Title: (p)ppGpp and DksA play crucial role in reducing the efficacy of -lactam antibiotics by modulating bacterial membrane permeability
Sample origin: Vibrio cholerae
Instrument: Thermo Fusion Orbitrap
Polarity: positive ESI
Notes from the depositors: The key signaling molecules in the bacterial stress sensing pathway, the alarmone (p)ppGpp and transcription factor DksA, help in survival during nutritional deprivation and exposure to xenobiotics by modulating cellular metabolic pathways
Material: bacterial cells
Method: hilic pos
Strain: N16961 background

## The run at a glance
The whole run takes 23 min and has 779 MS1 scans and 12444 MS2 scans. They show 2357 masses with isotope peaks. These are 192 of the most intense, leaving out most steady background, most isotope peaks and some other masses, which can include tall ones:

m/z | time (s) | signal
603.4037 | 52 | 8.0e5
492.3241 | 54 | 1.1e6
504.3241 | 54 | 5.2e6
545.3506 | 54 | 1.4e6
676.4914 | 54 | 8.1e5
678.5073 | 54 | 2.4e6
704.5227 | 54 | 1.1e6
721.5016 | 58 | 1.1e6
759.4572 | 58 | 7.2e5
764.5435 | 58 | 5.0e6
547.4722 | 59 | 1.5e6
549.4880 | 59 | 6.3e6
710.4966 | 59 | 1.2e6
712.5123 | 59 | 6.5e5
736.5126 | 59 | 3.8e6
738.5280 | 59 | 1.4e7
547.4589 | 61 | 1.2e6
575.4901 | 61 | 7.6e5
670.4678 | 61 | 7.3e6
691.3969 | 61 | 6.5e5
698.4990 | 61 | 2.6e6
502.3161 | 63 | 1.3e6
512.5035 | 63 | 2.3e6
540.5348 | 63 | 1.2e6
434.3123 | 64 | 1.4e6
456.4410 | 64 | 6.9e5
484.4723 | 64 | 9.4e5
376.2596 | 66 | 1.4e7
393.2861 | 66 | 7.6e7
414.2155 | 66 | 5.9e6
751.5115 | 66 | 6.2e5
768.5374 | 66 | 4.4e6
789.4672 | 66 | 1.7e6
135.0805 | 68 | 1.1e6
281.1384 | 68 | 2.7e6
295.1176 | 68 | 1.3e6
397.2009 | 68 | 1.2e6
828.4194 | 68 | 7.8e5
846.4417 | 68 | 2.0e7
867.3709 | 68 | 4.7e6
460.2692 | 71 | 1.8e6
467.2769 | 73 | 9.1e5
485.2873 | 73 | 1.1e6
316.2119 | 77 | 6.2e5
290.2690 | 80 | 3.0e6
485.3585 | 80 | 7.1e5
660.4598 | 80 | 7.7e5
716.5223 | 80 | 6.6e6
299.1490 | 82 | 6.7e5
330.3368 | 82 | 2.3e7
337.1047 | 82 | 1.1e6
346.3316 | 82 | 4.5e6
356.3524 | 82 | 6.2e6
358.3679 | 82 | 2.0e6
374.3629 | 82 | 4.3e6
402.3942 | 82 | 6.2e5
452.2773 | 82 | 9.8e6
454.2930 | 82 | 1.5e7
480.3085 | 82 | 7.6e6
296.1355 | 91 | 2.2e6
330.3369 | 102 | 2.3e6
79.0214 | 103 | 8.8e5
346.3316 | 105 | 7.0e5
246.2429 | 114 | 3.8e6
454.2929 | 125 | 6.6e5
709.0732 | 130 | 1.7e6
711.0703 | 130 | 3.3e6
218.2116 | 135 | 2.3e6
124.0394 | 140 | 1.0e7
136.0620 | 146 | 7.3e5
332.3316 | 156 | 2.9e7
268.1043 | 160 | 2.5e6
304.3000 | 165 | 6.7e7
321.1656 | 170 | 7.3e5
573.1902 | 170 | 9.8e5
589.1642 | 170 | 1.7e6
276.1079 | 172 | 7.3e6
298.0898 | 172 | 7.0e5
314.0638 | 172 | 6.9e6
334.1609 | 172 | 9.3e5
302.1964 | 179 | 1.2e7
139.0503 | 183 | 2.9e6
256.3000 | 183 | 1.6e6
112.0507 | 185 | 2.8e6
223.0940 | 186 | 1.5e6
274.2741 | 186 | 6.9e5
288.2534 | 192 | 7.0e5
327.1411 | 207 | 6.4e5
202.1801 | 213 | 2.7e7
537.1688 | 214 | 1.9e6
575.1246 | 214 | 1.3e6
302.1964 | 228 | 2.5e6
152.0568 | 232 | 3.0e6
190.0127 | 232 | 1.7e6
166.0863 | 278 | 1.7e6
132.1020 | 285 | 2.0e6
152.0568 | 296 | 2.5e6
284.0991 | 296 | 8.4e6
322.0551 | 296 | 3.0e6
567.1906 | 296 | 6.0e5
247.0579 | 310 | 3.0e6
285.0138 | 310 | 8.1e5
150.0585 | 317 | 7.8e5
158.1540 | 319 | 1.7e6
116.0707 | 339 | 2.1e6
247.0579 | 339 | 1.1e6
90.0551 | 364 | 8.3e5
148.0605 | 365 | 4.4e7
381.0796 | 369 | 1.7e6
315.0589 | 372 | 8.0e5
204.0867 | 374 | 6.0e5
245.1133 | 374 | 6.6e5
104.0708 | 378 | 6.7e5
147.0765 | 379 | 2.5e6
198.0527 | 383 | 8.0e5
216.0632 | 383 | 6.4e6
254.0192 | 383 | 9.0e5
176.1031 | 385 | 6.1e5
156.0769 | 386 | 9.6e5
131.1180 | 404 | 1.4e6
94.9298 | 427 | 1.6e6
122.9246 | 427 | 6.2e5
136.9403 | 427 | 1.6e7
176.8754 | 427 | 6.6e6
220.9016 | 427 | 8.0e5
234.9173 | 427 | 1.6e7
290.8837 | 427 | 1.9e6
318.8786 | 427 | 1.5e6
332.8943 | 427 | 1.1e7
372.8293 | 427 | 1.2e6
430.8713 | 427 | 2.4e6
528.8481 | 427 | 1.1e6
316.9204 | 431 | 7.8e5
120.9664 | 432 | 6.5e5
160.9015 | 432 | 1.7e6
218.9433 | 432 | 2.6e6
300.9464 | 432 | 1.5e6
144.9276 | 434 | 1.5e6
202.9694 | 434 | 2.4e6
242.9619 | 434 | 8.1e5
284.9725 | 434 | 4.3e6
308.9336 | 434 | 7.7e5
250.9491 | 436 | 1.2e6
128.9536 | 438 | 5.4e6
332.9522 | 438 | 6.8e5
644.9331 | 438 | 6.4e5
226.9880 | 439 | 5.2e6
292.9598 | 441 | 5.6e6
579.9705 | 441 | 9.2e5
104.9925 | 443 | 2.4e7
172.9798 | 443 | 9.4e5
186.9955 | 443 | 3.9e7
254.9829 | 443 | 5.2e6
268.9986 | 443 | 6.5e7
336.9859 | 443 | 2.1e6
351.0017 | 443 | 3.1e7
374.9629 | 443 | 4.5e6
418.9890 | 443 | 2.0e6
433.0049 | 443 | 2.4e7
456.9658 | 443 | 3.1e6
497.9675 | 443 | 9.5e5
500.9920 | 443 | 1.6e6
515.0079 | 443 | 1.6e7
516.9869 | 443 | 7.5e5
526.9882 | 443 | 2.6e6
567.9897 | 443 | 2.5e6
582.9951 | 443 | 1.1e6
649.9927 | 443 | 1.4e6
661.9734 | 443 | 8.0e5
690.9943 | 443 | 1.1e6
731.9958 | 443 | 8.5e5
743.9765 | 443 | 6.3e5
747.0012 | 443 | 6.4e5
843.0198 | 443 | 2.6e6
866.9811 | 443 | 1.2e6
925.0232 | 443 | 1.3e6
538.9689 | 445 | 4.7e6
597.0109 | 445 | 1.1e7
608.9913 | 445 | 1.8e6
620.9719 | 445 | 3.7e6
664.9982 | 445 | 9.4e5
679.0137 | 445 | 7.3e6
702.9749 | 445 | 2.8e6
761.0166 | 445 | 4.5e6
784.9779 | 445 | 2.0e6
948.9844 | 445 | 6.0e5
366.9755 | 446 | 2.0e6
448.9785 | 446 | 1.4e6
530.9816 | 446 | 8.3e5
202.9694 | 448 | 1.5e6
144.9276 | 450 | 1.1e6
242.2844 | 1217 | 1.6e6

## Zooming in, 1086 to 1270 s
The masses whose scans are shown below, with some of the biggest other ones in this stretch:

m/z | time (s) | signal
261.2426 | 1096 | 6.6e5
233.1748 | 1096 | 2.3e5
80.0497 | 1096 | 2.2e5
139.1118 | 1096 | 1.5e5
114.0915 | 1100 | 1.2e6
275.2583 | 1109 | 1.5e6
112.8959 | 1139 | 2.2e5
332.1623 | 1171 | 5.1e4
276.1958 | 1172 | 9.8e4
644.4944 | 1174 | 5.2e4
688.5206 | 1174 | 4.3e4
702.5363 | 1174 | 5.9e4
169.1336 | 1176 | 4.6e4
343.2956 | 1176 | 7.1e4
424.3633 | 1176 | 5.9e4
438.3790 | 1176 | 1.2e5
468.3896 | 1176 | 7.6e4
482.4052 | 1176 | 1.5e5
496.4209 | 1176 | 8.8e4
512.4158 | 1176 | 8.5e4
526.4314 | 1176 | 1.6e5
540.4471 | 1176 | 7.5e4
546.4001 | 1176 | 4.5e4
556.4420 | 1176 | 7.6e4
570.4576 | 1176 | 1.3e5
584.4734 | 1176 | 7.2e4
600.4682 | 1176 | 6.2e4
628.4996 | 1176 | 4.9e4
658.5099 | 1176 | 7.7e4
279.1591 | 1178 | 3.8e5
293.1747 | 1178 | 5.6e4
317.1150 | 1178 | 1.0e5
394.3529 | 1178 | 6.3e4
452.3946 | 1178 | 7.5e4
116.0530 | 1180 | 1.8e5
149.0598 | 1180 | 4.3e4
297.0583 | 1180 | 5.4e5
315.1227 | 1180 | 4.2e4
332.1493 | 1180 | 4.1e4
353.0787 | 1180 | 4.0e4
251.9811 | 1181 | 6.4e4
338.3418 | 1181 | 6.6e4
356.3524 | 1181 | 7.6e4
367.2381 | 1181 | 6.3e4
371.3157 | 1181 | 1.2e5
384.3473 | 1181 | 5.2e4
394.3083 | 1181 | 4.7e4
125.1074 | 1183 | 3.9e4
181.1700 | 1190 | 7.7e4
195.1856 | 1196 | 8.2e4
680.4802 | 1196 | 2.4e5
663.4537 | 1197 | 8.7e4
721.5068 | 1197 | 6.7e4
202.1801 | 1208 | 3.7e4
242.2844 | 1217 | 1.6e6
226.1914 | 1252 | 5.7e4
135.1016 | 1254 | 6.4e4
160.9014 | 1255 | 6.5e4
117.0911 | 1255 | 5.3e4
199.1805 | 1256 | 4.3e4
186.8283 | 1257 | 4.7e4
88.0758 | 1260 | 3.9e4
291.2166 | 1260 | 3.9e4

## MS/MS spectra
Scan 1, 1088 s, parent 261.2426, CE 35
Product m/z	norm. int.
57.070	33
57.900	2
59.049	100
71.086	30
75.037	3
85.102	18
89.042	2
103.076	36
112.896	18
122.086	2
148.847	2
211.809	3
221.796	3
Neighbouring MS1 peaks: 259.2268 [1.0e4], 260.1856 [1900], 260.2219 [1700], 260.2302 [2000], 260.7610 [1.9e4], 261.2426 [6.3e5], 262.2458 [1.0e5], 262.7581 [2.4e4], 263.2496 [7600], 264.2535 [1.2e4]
Likely formula C15H32O3 ([M+H]+, ion C15H33O3+).
Assigned peaks: 57.070 C4H9+; 59.049 C3H7O+; 71.086 C5H11+; 85.102 C6H13+; 103.076 C5H11O2+
Structure candidates for C15H32O3 [M+H]+, most likely first: 1-[2-(2-methoxyethoxy)ethoxy]decane, CCCCCCCCCCOCCOCCOC: 0.45; not listed: 0.55

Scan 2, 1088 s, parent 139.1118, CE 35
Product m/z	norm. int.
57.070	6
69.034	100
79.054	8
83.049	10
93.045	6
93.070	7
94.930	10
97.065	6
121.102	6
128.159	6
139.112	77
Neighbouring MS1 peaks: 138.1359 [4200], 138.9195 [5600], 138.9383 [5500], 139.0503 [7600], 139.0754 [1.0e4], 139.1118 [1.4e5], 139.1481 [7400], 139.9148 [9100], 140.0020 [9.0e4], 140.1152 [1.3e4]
[M+H]+ of C9H14O. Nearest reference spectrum Isophorone, CC1(C)CC(=O)C=C(C)C1; the fit is partial, so an isomer is as likely.
Assigned peaks: 69.034 C4H5O+ loss of C5H10; 79.054 C6H7+ loss of C3H8O; 83.049 C5H7O+ loss of C4H8; 93.070 C7H9+ loss of C2H6O; 97.065 C6H9O+ loss of C3H6; 121.102 C9H13+ loss of H2O; 139.112 C9H15O+ (precursor)

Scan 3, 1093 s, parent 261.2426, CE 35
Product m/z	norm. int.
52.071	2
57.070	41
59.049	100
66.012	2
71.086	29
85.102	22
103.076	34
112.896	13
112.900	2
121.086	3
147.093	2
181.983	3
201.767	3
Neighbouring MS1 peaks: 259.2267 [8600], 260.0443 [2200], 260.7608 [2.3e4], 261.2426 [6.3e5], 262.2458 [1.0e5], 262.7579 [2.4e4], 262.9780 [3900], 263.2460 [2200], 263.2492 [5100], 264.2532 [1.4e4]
Likely formula C15H32O3 ([M+H]+, ion C15H33O3+). Class: Organooxygen compounds.
Assigned peaks: 57.070 C4H9+; 59.049 C3H7O+; 71.086 C5H11+; 85.102 C6H13+; 103.076 C5H11O2+
Structure candidates for C15H32O3 [M+H]+, most likely first: 1-[2-(2-methoxyethoxy)ethoxy]decane, CCCCCCCCCCOCCOCCOC: 0.45; not listed: 0.55

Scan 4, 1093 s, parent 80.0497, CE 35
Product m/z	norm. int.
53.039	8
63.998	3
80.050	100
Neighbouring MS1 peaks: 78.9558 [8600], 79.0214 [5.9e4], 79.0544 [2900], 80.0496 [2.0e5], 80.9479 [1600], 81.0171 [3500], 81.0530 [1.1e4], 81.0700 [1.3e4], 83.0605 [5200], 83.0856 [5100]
The ion is C5H6N+. May be an in-source fragment.
Assigned peaks: 53.039 C4H5+ loss of HCN; 80.050 C5H6N+ (precursor)

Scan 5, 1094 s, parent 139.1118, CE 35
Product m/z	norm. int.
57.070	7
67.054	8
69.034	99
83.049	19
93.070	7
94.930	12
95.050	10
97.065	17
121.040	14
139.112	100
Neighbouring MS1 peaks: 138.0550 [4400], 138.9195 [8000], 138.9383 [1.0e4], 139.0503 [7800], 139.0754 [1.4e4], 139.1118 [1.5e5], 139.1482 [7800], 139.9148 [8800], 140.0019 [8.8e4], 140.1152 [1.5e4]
The ion is C9H15O+.
Assigned peaks: 57.070 C4H9+ loss of C5H6O; 67.054 C5H7+ loss of C4H8O; 69.034 C4H5O+ loss of C5H10; 83.049 C5H7O+ loss of C4H8; 93.070 C7H9+ loss of C2H6O; 95.050 C6H7O+ loss of C3H8; 97.065 C6H9O+ loss of C3H6; 139.112 C9H15O+ (precursor)

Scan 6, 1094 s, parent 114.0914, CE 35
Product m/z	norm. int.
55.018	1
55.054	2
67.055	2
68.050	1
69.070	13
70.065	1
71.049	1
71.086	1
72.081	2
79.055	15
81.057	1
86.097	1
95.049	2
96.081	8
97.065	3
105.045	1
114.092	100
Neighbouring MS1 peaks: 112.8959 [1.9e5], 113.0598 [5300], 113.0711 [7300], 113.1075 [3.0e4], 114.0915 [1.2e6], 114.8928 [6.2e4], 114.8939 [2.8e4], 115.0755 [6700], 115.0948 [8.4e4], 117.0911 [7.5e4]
The ion is C6H12NO+.
Assigned peaks: 55.018 C3H3O+ loss of C3H9N; 55.054 C4H7+ loss of C2H5NO; 67.055 C5H7+ loss of CH5NO; 68.050 C4H6N+ loss of C2H6O; 69.070 C5H9+ loss of CH3NO; 70.065 C4H8N+ loss of C2H4O; 71.049 C4H7O+ loss of C2H5N; 71.086 C5H11+ loss of HNCO; 72.081 C4H10N+ loss of C2H2O; 79.055 C6H7+ loss of H2O + NH3; 86.097 C5H12N+ loss of CO; 96.081 C6H10N+ loss of H2O; 97.065 C6H9O+ loss of NH3; 114.092 C6H12NO+ (precursor)

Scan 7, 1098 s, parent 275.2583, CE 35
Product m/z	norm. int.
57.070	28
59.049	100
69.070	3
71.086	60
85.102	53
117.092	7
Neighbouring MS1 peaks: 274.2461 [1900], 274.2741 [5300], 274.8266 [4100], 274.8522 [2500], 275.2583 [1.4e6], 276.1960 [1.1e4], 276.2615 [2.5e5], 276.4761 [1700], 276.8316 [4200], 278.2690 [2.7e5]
Likely formula C16H34O3 ([M+H]+, ion C16H35O3+).
Assigned peaks: 57.070 C4H9+; 59.049 C3H7O+; 71.086 C5H11+; 85.102 C6H13+; 117.092 C6H13O2+
Structure candidates for C16H34O3 [M+H]+, most likely first: 1-(1-decoxypropan-2-yloxy)propan-2-ol, CCCCCCCCCCOCC(C)OCC(C)O: 0.11; CC(C)CCCC(C)CCOCC(C)OCC(C)O (in silico): 0.08; not listed: 0.81

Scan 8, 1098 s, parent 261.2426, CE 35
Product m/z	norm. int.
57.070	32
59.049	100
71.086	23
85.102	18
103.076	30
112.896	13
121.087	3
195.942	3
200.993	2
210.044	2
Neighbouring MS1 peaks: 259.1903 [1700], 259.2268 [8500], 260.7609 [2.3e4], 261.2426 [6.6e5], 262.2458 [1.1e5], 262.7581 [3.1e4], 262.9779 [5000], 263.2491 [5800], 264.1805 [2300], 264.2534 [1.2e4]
Likely formula C15H32O3 ([M+H]+, ion C15H33O3+).
Assigned peaks: 57.070 C4H9+; 59.049 C3H7O+; 71.086 C5H11+; 85.102 C6H13+; 103.076 C5H11O2+
Structure candidates for C15H32O3 [M+H]+, most likely first: 1-[2-(2-methoxyethoxy)ethoxy]decane, CCCCCCCCCCOCCOCCOC: 0.45; not listed: 0.55

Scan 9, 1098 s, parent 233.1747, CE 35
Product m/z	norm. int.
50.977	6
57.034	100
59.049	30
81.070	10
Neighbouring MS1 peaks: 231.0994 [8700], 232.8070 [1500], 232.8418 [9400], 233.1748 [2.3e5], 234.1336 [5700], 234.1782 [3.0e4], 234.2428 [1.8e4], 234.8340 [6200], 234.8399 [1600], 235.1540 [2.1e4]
The ion is C12H25O4+.
Assigned peaks: 57.034 C3H5O+; 59.049 C3H7O+; 81.070 C6H9+
Structure candidates, most likely first: C=CCOCC(C)OCC(C)OCC(C)O as [M+H]+: 0.05; Tetrapropylene glycol, CC(O)COC(C)COC(C)COC(C)CO as [M+H-H2O]+: 0.05; not listed: 0.90

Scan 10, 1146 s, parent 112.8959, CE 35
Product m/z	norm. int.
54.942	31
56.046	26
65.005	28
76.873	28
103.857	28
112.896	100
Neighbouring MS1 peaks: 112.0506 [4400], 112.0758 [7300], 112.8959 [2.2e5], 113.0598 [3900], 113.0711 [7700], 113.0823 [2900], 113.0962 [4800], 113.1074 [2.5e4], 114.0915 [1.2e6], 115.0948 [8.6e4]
Reads as inorganic or metal-containing ion.

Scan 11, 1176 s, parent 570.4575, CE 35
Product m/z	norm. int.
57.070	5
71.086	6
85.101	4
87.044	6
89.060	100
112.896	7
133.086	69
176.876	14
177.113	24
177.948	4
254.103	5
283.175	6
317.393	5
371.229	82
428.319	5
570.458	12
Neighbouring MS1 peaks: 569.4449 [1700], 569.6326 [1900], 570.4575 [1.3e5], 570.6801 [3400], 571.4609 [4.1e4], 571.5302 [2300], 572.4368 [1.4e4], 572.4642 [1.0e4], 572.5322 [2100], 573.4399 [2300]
Likely formula C29H60O9 ([M+NH4]+, ion C29H64NO9+).
Assigned peaks: 57.070 C4H9+; 71.086 C5H11+; 85.101 C6H13+; 87.044 C4H7O2+; 89.060 C4H9O2+; 133.086 C6H13O3+; 177.113 C8H17O4+; 371.229 C16H35O9+; 570.458 C29H64NO9+ (precursor)
Structure candidates for C29H60O9 [M+NH4]+, most likely first: CCCCCCCCCCCC(C)OCCOCCOCCOCCOCCOCCOCCOCCO: 0.26; CCCCCCCCCCCCCOCCOCCOCCOCCOCCOCCOCCOCCO: 0.14; CCCCCCCCCCC(CC)OCCOCCOCCOCCOCCOCCOCCOCCO (in silico): 0.04; CCCCCCC(CCCCCC)OCCOCCOCCOCCOCCOCCOCCOCCO (in silico): 0.03; not listed: 0.53

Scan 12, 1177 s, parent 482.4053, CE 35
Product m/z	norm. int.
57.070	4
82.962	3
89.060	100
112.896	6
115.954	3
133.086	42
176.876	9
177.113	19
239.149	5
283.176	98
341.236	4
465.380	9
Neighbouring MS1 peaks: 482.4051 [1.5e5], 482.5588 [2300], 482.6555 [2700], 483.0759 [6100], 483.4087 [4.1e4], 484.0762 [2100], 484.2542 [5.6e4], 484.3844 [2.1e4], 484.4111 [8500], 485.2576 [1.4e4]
Likely formula C25H52O7 ([M+NH4]+, ion C25H56NO7+). Class: Organooxygen compounds.
Assigned peaks: 57.070 C4H9+; 283.176 C12H27O7+; 465.380 C25H53O7+ loss of NH3
Structure candidates for C25H52O7 [M+NH4]+, most likely first: CCCCCCCCCCCCCOCCOCCOCCOCCOCCOCCO: 0.28; CCCCCCCCCCCC(C)OCCOCCOCCOCCOCCOCCO (in silico): 0.06; not listed: 0.66

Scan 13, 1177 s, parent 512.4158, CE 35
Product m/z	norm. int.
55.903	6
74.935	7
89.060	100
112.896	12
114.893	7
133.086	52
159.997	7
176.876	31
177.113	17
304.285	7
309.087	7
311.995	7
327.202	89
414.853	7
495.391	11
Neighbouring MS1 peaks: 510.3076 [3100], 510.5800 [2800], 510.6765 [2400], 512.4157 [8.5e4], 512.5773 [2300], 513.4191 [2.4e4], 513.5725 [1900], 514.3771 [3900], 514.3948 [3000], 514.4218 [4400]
Likely formula C26H54O8 ([M+NH4]+, ion C26H58NO8+).
Assigned peaks: 89.060 C4H9O2+; 133.086 C6H13O3+; 177.113 C8H17O4+; 304.285 C17H38NO3+; 327.202 C14H31O8+; 495.391 C26H55O8+ loss of NH3

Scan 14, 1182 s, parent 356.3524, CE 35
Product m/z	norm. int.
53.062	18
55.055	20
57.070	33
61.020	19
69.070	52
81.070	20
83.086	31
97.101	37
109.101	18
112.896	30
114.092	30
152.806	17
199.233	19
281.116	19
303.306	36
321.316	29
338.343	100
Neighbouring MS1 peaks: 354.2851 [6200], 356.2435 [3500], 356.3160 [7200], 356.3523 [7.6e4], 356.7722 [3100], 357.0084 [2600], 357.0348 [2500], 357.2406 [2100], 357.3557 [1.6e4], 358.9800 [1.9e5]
Likely formula C22H45NO2 ([M+H]+, ion C22H46NO2+). Class: Fatty Acyls.
Assigned peaks: 55.055 C4H7+; 57.070 C4H9+; 69.070 C5H9+; 81.070 C6H9+; 83.086 C6H11+; 97.101 C7H13+; 109.101 C8H13+; 114.092 C6H12NO+; 303.306 C22H39+ loss of 2 H2O + NH3; 321.316 C22H41O+ loss of H2O + NH3; 338.343 C22H44NO+ loss of H2O
Structure candidates for C22H45NO2 [M+H]+, most likely first: NC(=O)CCCCCCCCCCCCCCCCCCCCCO (in silico): 0.08; 2-(1-hydroxybutan-2-yl)-16-methylheptadecanamide, CCC(CO)C(CCCCCCCCCCCCCC(C)C)C(N)=O: 0.04; not listed: 0.88

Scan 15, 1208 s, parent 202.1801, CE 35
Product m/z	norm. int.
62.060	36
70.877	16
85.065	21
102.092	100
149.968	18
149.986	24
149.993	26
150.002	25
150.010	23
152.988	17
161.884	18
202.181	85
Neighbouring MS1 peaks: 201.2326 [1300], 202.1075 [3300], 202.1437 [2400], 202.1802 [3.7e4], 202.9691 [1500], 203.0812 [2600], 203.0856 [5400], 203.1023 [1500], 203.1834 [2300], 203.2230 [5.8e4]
Likely 4-Hydroxy-1-(2-hydroxyethyl)-2,2,6,6-tetramethylpiperidine, CC1(C)CC(O)CC(C)(C)N1CCO (C11H23NO2, [M+H]+).

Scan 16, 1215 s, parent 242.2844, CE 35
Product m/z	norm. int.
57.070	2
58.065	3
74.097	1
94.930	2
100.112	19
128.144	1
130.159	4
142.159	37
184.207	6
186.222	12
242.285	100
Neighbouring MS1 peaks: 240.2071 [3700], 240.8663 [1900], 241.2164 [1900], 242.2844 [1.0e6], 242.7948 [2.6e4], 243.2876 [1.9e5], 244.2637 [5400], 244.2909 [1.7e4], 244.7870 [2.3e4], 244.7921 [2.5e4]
C16H36N, seen as [M]+. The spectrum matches Tetrabutylammonium, CCCC[N+](CCCC)(CCCC)CCCC (MSI level 2). Regioisomers cannot be ruled out by MS2.
Assigned peaks: 74.097 C4H12N+; 100.112 C6H14N+; 128.144 C8H18N+; 130.159 C8H20N+; 142.159 C9H20N+; 184.207 C12H26N+ loss of C4H10; 186.222 C12H28N+ loss of C4H8; 242.285 C16H36N+ (precursor)

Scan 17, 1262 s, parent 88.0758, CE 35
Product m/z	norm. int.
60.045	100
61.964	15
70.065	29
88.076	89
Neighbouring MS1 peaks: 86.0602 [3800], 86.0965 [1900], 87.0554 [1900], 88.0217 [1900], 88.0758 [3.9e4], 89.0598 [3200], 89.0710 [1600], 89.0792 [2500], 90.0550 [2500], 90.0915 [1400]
Likely formula C4H9NO ([M+H]+, ion C4H10NO+).
Assigned peaks: 60.045 C2H6NO+ loss of C2H4; 70.065 C4H8N+ loss of H2O; 88.076 C4H10NO+ (precursor)

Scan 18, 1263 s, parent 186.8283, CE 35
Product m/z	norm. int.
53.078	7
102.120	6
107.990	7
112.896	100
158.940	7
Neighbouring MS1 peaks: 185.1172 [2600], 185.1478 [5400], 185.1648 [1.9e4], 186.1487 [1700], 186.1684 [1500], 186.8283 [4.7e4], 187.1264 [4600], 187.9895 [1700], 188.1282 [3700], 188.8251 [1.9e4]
Reads as inorganic or metal-containing ion.

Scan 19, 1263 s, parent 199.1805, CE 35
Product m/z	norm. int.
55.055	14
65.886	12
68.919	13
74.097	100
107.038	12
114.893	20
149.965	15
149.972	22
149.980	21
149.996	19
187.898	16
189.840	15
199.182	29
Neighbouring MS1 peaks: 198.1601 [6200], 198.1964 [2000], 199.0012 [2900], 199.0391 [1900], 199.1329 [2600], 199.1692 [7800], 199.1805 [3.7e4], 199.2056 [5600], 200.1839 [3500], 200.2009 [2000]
Ion formula probably C11H23N2O+. This scan alone may not settle the call.

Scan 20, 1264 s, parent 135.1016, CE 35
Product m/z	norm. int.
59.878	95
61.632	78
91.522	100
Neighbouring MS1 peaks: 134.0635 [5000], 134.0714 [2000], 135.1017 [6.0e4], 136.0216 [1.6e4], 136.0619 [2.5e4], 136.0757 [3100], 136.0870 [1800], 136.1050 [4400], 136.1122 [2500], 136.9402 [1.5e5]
The ion is C6H15O3+. This scan alone may not settle the call. Some main peaks are unassigned, so the spectrum may be mixed.

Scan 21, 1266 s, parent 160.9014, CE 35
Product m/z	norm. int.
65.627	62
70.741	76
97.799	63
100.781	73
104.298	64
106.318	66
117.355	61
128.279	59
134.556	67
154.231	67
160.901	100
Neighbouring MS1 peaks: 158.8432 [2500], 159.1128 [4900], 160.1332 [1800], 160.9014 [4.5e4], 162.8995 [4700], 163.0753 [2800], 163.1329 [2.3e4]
Reads as inorganic or metal-containing ion. This scan alone may not settle the call.

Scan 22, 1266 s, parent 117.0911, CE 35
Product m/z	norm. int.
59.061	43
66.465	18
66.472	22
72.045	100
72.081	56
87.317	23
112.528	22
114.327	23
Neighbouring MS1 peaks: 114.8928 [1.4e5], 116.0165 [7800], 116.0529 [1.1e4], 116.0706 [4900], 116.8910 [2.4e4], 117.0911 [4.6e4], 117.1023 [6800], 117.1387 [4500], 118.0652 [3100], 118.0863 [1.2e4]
Ion formula probably C6H13O2+. Some main peaks are unassigned, so the spectrum may be mixed.

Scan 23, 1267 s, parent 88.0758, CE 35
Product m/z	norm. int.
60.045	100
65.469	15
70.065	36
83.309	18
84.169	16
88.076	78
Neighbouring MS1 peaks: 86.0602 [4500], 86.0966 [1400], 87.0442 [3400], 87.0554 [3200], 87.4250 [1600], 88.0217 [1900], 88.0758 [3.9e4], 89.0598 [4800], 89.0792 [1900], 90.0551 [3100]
Likely formula C4H9NO ([M+H]+, ion C4H10NO+).
Assigned peaks: 60.045 C2H6NO+ loss of C2H4; 70.065 C4H8N+ loss of H2O; 88.076 C4H10NO+ (precursor)
Structure candidates for C4H9NO [M+H]+, most likely first: N-ethylacetamide, CCNC(C)=O: 0.14; not listed: 0.86

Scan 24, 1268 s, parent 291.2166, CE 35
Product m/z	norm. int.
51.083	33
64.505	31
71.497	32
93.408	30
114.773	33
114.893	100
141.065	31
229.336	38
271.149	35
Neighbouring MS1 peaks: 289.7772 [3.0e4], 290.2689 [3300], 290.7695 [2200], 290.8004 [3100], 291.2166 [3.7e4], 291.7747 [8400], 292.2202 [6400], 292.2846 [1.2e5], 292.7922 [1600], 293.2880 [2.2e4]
Ion formula probably C15H31O5+. This scan alone may not settle the call. Some main peaks are unassigned, so the spectrum may be mixed.

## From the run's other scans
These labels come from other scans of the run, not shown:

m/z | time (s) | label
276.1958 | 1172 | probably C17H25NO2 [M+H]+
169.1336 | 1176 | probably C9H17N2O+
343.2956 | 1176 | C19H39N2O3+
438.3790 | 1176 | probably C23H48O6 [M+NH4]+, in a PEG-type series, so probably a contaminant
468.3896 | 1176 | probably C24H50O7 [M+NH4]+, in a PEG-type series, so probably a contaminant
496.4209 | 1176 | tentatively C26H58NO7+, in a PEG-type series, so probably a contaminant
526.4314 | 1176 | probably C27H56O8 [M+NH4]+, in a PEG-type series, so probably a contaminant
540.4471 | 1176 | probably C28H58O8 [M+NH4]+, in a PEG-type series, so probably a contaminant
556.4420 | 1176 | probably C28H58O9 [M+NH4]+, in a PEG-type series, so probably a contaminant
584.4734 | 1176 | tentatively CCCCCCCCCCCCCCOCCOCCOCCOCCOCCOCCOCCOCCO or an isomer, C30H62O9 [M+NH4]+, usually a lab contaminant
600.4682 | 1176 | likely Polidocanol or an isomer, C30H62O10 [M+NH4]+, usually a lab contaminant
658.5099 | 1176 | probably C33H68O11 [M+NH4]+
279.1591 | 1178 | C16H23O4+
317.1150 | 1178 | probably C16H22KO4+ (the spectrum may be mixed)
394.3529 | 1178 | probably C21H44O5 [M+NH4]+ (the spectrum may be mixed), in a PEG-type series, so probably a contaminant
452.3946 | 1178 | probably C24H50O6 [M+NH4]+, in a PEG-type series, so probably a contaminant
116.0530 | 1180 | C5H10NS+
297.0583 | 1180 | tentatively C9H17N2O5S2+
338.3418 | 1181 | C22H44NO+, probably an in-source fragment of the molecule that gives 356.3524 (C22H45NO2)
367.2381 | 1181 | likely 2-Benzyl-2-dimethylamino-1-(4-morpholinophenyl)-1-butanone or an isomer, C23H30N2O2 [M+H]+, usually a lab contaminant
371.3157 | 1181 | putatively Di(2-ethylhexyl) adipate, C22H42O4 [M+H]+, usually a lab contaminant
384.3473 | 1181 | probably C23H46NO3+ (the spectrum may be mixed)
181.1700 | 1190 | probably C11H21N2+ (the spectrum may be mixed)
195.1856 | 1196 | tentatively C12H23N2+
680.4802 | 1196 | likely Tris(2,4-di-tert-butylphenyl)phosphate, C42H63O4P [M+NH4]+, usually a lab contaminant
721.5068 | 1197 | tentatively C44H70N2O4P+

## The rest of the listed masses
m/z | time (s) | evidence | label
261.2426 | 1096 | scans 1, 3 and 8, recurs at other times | probably C15H32O3 [M+H]+ (perhaps background, or a peak's tail)
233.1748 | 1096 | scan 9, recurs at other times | C12H25O4+ (perhaps background, or a peak's tail)
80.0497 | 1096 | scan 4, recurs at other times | C5H6N+ (perhaps background, or a peak's tail)
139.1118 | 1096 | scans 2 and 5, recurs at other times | tentatively Isophorone or an isomer, C9H14O [M+H]+ (perhaps background, or a peak's tail)
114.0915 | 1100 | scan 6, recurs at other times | C6H12NO+ (perhaps background, or a peak's tail)
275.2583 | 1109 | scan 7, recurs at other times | probably C16H34O3 [M+H]+ (perhaps background, or a peak's tail)
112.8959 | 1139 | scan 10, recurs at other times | probably an inorganic or metal-containing ion (perhaps background, or a peak's tail)
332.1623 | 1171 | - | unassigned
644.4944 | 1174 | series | probably a PEG-type polymer or detergent, in a series with steps of C2H4O
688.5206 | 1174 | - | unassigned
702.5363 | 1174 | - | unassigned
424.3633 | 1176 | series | probably a PEG-type polymer or detergent, in a series with steps of C2H4O
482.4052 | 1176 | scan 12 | probably C25H52O7 [M+NH4]+, in a PEG-type series, so probably a contaminant
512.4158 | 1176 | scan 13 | probably C26H54O8 [M+NH4]+, in a PEG-type series, so probably a contaminant
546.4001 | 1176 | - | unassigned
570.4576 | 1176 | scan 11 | probably C29H60O9 [M+NH4]+, in a PEG-type series, so probably a contaminant
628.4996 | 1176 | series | probably a PEG-type polymer or detergent, in a series with steps of C2H4O
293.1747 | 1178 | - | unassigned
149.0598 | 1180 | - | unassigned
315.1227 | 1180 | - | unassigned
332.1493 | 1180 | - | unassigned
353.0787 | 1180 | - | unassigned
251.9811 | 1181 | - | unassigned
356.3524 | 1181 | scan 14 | probably C22H45NO2 [M+H]+
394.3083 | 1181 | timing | probably [M+K]+ of the molecule that gives 356.3524 (C22H45NO2)
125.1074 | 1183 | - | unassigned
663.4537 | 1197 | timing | probably [M+H]+ of the molecule that gives 680.4802 (likely Tris(2,4-di-tert-butylphenyl)phosphate), usually a lab contaminant
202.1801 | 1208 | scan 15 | likely 4-Hydroxy-1-(2-hydroxyethyl)-2,2,6,6-tetramethylpiperidine, C11H23NO2 [M+H]+, usually a lab contaminant
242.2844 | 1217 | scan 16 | putatively Tetrabutylammonium, C16H36N [M]+, usually a lab contaminant
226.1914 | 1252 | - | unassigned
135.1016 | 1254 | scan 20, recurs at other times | probably C6H15O3+ (the spectrum may be mixed) (perhaps background, or a peak's tail)
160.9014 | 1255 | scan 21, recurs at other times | probably an inorganic or metal-containing ion (perhaps background, or a peak's tail)
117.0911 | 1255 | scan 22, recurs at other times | tentatively C6H13O2+ (the spectrum may be mixed) (perhaps background, or a peak's tail)
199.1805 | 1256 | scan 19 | tentatively C11H23N2O+
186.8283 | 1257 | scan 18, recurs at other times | probably an inorganic or metal-containing ion (perhaps background, or a peak's tail)
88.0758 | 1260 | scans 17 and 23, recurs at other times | probably C4H9NO [M+H]+ (perhaps background, or a peak's tail)
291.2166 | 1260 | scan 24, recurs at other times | tentatively C15H31O5+ (the spectrum may be mixed) (perhaps background, or a peak's tail)

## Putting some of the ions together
- At 1181 s, 3 masses probably come from one molecule, C22H45NO2: 356.3524 [M+H]+, 394.3083 [M+K]+ and 338.3418 fragment.
- At 1196 s, 2 masses probably come from one molecule, likely Tris(2,4-di-tert-butylphenyl)phosphate (C42H63O4P), usually a lab contaminant: 680.4802 [M+NH4]+ and 663.4537 [M+H]+.